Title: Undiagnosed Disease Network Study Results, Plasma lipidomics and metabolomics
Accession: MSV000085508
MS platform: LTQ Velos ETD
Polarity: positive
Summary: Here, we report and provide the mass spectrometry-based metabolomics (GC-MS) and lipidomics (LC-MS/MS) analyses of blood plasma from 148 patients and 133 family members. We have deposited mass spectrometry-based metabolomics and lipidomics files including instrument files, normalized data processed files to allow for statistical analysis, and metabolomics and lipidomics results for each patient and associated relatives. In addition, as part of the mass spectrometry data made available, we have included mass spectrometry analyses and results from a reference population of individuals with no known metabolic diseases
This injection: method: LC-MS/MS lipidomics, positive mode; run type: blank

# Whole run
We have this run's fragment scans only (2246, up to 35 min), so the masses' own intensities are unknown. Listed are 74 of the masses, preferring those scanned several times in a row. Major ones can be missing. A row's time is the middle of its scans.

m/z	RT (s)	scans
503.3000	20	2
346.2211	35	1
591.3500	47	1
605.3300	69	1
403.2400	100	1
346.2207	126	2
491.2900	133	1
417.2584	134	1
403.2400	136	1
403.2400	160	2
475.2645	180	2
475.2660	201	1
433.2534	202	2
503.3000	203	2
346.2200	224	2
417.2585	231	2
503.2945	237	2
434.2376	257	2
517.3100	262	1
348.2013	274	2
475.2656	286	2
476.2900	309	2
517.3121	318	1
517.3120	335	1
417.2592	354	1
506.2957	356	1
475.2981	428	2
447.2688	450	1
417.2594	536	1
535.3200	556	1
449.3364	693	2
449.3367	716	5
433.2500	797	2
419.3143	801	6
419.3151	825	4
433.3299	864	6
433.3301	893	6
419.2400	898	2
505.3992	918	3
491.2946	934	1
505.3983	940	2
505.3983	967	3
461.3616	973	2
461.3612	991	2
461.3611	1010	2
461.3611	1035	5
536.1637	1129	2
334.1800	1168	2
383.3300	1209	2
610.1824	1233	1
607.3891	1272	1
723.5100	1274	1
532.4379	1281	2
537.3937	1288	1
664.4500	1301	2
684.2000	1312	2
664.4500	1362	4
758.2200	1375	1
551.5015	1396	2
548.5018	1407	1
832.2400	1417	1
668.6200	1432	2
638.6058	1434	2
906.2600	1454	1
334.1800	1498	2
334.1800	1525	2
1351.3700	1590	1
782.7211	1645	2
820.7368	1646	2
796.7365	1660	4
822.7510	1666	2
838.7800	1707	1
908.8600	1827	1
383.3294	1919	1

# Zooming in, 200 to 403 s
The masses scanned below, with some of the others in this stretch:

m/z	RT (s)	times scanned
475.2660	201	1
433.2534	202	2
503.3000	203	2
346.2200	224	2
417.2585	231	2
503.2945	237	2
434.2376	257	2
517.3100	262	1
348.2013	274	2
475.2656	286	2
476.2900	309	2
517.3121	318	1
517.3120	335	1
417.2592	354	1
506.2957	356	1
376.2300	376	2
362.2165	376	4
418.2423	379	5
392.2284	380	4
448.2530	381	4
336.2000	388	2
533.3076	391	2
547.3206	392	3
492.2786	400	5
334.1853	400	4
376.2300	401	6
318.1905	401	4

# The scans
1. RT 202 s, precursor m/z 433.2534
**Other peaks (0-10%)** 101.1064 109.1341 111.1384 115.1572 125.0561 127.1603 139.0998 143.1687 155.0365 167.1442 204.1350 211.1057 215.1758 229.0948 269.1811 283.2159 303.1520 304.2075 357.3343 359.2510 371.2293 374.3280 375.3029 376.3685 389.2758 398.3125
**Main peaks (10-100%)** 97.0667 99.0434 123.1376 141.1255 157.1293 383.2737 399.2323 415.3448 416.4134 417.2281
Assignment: By mass alone: 167.1442 C11H19O+, 101.1064 C5H13N2+. No confident formula. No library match.

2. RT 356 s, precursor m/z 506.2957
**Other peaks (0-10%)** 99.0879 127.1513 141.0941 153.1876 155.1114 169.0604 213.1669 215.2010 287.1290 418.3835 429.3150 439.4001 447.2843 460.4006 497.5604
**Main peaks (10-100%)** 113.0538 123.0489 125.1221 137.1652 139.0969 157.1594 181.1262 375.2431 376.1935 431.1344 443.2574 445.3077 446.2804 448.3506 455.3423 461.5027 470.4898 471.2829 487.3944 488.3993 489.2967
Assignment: By mass alone: 169.0604 C7H9N2O3+, 157.1594 C10H21O+. No confident formula. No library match.

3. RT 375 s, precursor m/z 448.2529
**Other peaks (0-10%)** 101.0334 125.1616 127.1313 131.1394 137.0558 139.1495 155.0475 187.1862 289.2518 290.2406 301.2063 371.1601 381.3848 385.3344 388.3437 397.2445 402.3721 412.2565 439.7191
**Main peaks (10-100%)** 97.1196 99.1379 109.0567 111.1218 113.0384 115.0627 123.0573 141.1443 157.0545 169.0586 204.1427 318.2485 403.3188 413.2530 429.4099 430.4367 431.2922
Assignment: By mass alone: 113.0384 C9H5+, 101.0334 C3H5N2O2+. No confident formula. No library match.

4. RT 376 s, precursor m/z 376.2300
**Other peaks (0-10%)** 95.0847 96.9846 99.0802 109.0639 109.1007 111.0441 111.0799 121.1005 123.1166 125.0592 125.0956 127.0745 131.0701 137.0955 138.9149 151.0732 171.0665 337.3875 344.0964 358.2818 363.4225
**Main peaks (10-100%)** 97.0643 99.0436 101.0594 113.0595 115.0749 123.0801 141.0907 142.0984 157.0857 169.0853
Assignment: Formula candidates: C16H35NNaO7+, score 0.73; C18H34NO7+, score 0.27. Top candidate: [M+Na]+ of C16H35NO7. Assuming C16H35NNaO7+: fragments: 169.0853 C9H13O3+, 157.0857 C8H13O3+, 141.0907 C8H13O2+, 137.0955 C9H13O+, 131.0701 C6H11O3+, 127.0745 C7H11O2+, 125.0592 C7H9O2+, 123.1166 C9H15+, 123.0801 C8H11O+, 121.1005 C9H13+, 115.0749 C6H11O2+, 113.0595 C6H9O2+, 111.0799 C7H11O+, 111.0441 C6H7O2+, 109.1007 C8H13+, 109.0639 C7H9O+, 101.0594 C5H9O2+, 99.0802 C6H11O+, 99.0436 C5H7O2+, 97.0643 C6H9O+, 95.0847 C7H11+. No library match.

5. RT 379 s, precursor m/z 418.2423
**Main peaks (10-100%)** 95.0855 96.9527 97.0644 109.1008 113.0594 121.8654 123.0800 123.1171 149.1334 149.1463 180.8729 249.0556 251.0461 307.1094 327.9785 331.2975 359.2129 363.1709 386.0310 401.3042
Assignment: By mass alone: 149.1334 C11H17+, 123.1171 C9H15+, 109.1008 C8H13+, 95.0855 C7H11+. No confident formula. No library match.

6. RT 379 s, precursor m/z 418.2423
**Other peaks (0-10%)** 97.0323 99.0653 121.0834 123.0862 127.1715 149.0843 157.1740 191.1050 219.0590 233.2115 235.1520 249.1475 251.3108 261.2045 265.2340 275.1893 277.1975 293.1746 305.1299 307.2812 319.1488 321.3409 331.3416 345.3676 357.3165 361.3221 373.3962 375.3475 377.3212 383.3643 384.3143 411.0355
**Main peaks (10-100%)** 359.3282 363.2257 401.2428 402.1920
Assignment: Formula candidates: C20H36NO8+, score 0.08. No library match.

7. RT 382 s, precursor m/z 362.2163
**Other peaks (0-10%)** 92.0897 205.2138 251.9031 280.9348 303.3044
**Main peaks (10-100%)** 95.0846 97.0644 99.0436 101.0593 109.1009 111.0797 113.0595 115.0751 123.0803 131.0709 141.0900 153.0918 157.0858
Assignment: Ion C17H32NO7+, likely [M+NH4]+ of C17H28O7; structure open. (p = 0.79).
Fragment ions: 157.0858 C8H13O3+ | 153.0918 C9H13O2+ | 141.0900 C8H13O2+ | 131.0709 C6H11O3+ | 123.0803 C8H11O+ | 115.0751 C6H11O2+ | 113.0595 C6H9O2+ | 111.0797 C7H11O+ | 109.1009 C8H13+ | 101.0593 C5H9O2+ | 99.0436 C5H7O2+ | 97.0644 C6H9O+ | 95.0846 C7H11+

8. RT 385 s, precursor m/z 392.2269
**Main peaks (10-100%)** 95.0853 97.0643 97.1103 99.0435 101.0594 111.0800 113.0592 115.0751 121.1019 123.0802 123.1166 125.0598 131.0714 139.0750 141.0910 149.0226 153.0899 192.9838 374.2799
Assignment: Best ion formula, uncertain: C18H34NO8+. (p = 0.64).
Fragment ions: 153.0899 C9H13O2+ | 149.0226 C8H5O3+ | 141.0910 C8H13O2+ | 139.0750 C8H11O2+ | 131.0714 C6H11O3+ | 125.0598 C7H9O2+ | 123.1166 C9H15+ | 123.0802 C8H11O+ | 121.1019 C9H13+ | 115.0751 C6H11O2+ | 113.0592 C6H9O2+ | 111.0800 C7H11O+ | 101.0594 C5H9O2+ | 99.0435 C5H7O2+ | 97.0643 C6H9O+ | 95.0853 C7H11+

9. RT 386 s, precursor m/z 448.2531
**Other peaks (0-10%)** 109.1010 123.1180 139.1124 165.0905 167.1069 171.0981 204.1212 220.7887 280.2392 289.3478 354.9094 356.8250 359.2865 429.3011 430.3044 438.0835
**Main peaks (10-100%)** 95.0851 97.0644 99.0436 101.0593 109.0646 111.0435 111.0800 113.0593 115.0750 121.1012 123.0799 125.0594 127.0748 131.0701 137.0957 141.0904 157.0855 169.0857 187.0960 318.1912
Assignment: Best ion formula, uncertain: C21H38NO9+. (p = 0.59).
Fragment ions: 318.1912 C15H28NO6+ | 187.0960 C9H15O4+ | 169.0857 C9H13O3+ | 167.1069 C10H15O2+ | 165.0905 C10H13O2+ | 157.0855 C8H13O3+ | 141.0904 C8H13O2+ | 139.1124 C9H15O+ | 137.0957 C9H13O+ | 131.0701 C6H11O3+ | 127.0748 C7H11O2+ | 125.0594 C7H9O2+ | 123.1180 C9H15+ | 123.0799 C8H11O+ | 121.1012 C9H13+ | 115.0750 C6H11O2+ | 113.0593 C6H9O2+ | 111.0800 C7H11O+ | 111.0435 C6H7O2+ | 109.1010 C8H13+ | 109.0646 C7H9O+ | 101.0593 C5H9O2+ | 99.0436 C5H7O2+ | 97.0644 C6H9O+ | 95.0851 C7H11+

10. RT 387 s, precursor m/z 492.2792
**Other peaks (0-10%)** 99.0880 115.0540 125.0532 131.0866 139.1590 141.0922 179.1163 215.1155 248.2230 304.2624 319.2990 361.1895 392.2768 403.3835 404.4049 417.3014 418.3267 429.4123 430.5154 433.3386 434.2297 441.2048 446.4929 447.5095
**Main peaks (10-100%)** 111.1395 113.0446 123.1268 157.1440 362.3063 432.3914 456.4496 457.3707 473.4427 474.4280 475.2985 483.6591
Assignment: The ion is C23H42NO10+. A better scan would help confirm this.

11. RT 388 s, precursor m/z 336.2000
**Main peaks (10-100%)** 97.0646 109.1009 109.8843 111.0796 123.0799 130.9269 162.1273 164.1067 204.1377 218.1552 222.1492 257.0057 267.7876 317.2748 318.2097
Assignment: Best ion formula, uncertain: C15H30NO7+. This ion alone may not settle the call. (p = 0.76).
Fragment ions: 222.1492 C13H20NO2+ | 218.1552 C14H20NO+ | 204.1377 C13H18NO+ | 164.1067 C10H14NO+ | 162.1273 C11H16N+ | 123.0799 C8H11O+ | 111.0796 C7H11O+ | 109.1009 C8H13+ | 97.0646 C6H9O+

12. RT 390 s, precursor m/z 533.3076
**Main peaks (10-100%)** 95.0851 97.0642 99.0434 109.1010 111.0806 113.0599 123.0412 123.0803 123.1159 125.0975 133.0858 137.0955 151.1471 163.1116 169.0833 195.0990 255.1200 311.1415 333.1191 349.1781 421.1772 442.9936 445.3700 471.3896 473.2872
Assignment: Best ion formula, uncertain: C25H45N2O10+. This ion alone may not settle the call. (p = 0.82).
Fragment ions: 473.2872 C23H41N2O8+ (loss of C2H4O2) | 333.1191 C14H21O9+ | 255.1200 C8H19N2O7+ | 163.1116 C11H15O+ | 151.1471 C11H19+ | 137.0955 C9H13O+ | 133.0858 C6H13O3+ | 123.1159 C9H15+ | 123.0803 C8H11O+ | 123.0412 C2H7N2O4+ | 113.0599 C6H9O2+ | 111.0806 C7H11O+ | 109.1010 C8H13+ | 99.0434 C5H7O2+ | 97.0642 C6H9O+ | 95.0851 C7H11+

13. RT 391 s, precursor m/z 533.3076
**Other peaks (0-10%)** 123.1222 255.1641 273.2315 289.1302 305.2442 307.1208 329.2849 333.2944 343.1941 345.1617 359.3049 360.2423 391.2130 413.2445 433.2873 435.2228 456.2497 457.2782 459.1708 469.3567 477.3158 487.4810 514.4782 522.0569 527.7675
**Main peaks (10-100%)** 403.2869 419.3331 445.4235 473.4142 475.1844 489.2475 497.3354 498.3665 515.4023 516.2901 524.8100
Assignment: Best ion formula, uncertain: C25H45N2O10+. This ion alone may not settle the call.

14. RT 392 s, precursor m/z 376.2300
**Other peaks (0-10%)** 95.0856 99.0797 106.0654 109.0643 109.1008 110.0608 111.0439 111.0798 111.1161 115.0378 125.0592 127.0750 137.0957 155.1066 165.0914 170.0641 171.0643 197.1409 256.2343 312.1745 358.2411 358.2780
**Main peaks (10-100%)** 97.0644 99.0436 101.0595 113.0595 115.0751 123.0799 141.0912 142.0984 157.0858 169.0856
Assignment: Formula candidates: C16H35NNaO7+, score 0.73; C18H34NO7+, score 0.26. Top candidate: [M+Na]+ of C16H35NO7. Assuming C16H35NNaO7+: assigned ions: 171.0643 C8H11O4+, 169.0856 C9H13O3+, 165.0914 C10H13O2+, 157.0858 C8H13O3+, 155.1066 C9H15O2+, 141.0912 C8H13O2+, 137.0957 C9H13O+, 127.0750 C7H11O2+, 125.0592 C7H9O2+, 123.0799 C8H11O+, 115.0751 C6H11O2+, 115.0378 C5H7O3+, 113.0595 C6H9O2+, 111.0798 C7H11O+, 111.0439 C6H7O2+, 110.0608 C6H8NO+, 109.1008 C8H13+, 109.0643 C7H9O+, 101.0595 C5H9O2+, 99.0797 C6H11O+, 99.0436 C5H7O2+, 97.0644 C6H9O+, 95.0856 C7H11+. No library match.

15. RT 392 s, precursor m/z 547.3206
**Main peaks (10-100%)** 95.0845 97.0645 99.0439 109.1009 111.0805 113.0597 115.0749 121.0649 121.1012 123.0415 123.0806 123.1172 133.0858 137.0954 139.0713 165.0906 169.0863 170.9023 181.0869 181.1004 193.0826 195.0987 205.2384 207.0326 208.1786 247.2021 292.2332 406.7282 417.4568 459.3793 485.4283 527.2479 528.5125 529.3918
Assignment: By mass alone: 123.1172 C9H15+, 121.1012 C9H13+, 109.1009 C8H13+. No confident formula. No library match.

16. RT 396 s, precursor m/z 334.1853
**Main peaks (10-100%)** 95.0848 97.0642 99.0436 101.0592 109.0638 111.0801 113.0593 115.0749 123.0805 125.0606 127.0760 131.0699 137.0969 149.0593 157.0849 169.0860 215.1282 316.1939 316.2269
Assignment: Ion C15H28NO7+, likely [M+NH4]+ of C15H24O7; structure open. A better scan would help confirm this. (p = 0.75).
Fragment ions: 215.1282 C11H19O4+ | 169.0860 C9H13O3+ | 157.0849 C8H13O3+ | 149.0593 C9H9O2+ | 137.0969 C9H13O+ | 131.0699 C6H11O3+ | 127.0760 C7H11O2+ | 125.0606 C7H9O2+ | 123.0805 C8H11O+ | 115.0749 C6H11O2+ | 113.0593 C6H9O2+ | 111.0801 C7H11O+ | 109.0638 C7H9O+ | 101.0592 C5H9O2+ | 99.0436 C5H7O2+ | 97.0642 C6H9O+ | 95.0848 C7H11+

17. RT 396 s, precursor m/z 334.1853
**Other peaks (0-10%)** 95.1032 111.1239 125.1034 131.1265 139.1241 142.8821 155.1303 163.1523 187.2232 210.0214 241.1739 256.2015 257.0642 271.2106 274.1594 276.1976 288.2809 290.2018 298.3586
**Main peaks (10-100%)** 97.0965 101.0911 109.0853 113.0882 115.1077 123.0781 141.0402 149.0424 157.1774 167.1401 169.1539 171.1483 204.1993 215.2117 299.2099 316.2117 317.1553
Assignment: Best ion formula, uncertain: C15H28NO7+. A better scan would help confirm this.

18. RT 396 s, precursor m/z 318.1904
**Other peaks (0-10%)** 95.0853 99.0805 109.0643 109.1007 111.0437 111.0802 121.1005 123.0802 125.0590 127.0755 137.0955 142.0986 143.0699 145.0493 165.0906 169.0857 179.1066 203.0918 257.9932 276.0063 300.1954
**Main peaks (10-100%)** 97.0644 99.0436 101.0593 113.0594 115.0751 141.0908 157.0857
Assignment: Ion C15H28NO6+, likely [M+NH4]+ of C15H24O6; structure open. (p = 0.87).
Ranked candidates for C15H24O6 [M+NH4]+: CC=COC1C(C2COC(C)(C)O2)OC2OC(C)(C)OC21 (0.11) | other (0.89)
Fragment ions: 169.0857 C9H13O3+ | 157.0857 C8H13O3+ | 145.0493 C6H9O4+ | 141.0908 C8H13O2+ | 137.0955 C9H13O+ | 127.0755 C7H11O2+ | 125.0590 C7H9O2+ | 123.0802 C8H11O+ | 115.0751 C6H11O2+ | 113.0594 C6H9O2+ | 111.0802 C7H11O+ | 111.0437 C6H7O2+ | 109.0643 C7H9O+ | 101.0593 C5H9O2+ | 99.0436 C5H7O2+ | 97.0644 C6H9O+ | 95.0853 C7H11+

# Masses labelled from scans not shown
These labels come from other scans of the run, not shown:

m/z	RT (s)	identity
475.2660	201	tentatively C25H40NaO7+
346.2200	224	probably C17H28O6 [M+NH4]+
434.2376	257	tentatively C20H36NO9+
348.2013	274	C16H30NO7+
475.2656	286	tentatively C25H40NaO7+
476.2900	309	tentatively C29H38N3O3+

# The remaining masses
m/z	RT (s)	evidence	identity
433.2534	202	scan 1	unlabelled
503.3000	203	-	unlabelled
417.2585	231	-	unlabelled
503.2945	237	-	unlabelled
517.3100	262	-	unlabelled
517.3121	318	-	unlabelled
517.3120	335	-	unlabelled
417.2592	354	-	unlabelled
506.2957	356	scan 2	unlabelled
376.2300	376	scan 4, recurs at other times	unlabelled (perhaps background, or a peak's tail)
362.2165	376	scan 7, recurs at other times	probably C17H28O7 [M+NH4]+ (perhaps background, or a peak's tail)
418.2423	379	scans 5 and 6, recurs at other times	unlabelled (perhaps background, or a peak's tail)
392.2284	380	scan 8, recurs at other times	tentatively C18H34NO8+ (perhaps background, or a peak's tail)
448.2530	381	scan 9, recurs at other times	tentatively C21H38NO9+ (perhaps background, or a peak's tail)
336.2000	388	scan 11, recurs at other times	tentatively C15H30NO7+ (perhaps background, or a peak's tail)
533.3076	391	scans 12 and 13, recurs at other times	tentatively C25H45N2O10+ (perhaps background, or a peak's tail)
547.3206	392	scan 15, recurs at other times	unlabelled (perhaps background, or a peak's tail)
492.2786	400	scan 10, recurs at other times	probably C23H42NO10+ (perhaps background, or a peak's tail)
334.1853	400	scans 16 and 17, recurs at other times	probably C15H24O7 [M+NH4]+ (perhaps background, or a peak's tail)
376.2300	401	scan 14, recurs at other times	unlabelled (perhaps background, or a peak's tail)
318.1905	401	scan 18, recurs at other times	probably C15H24O6 [M+NH4]+ (perhaps background, or a peak's tail)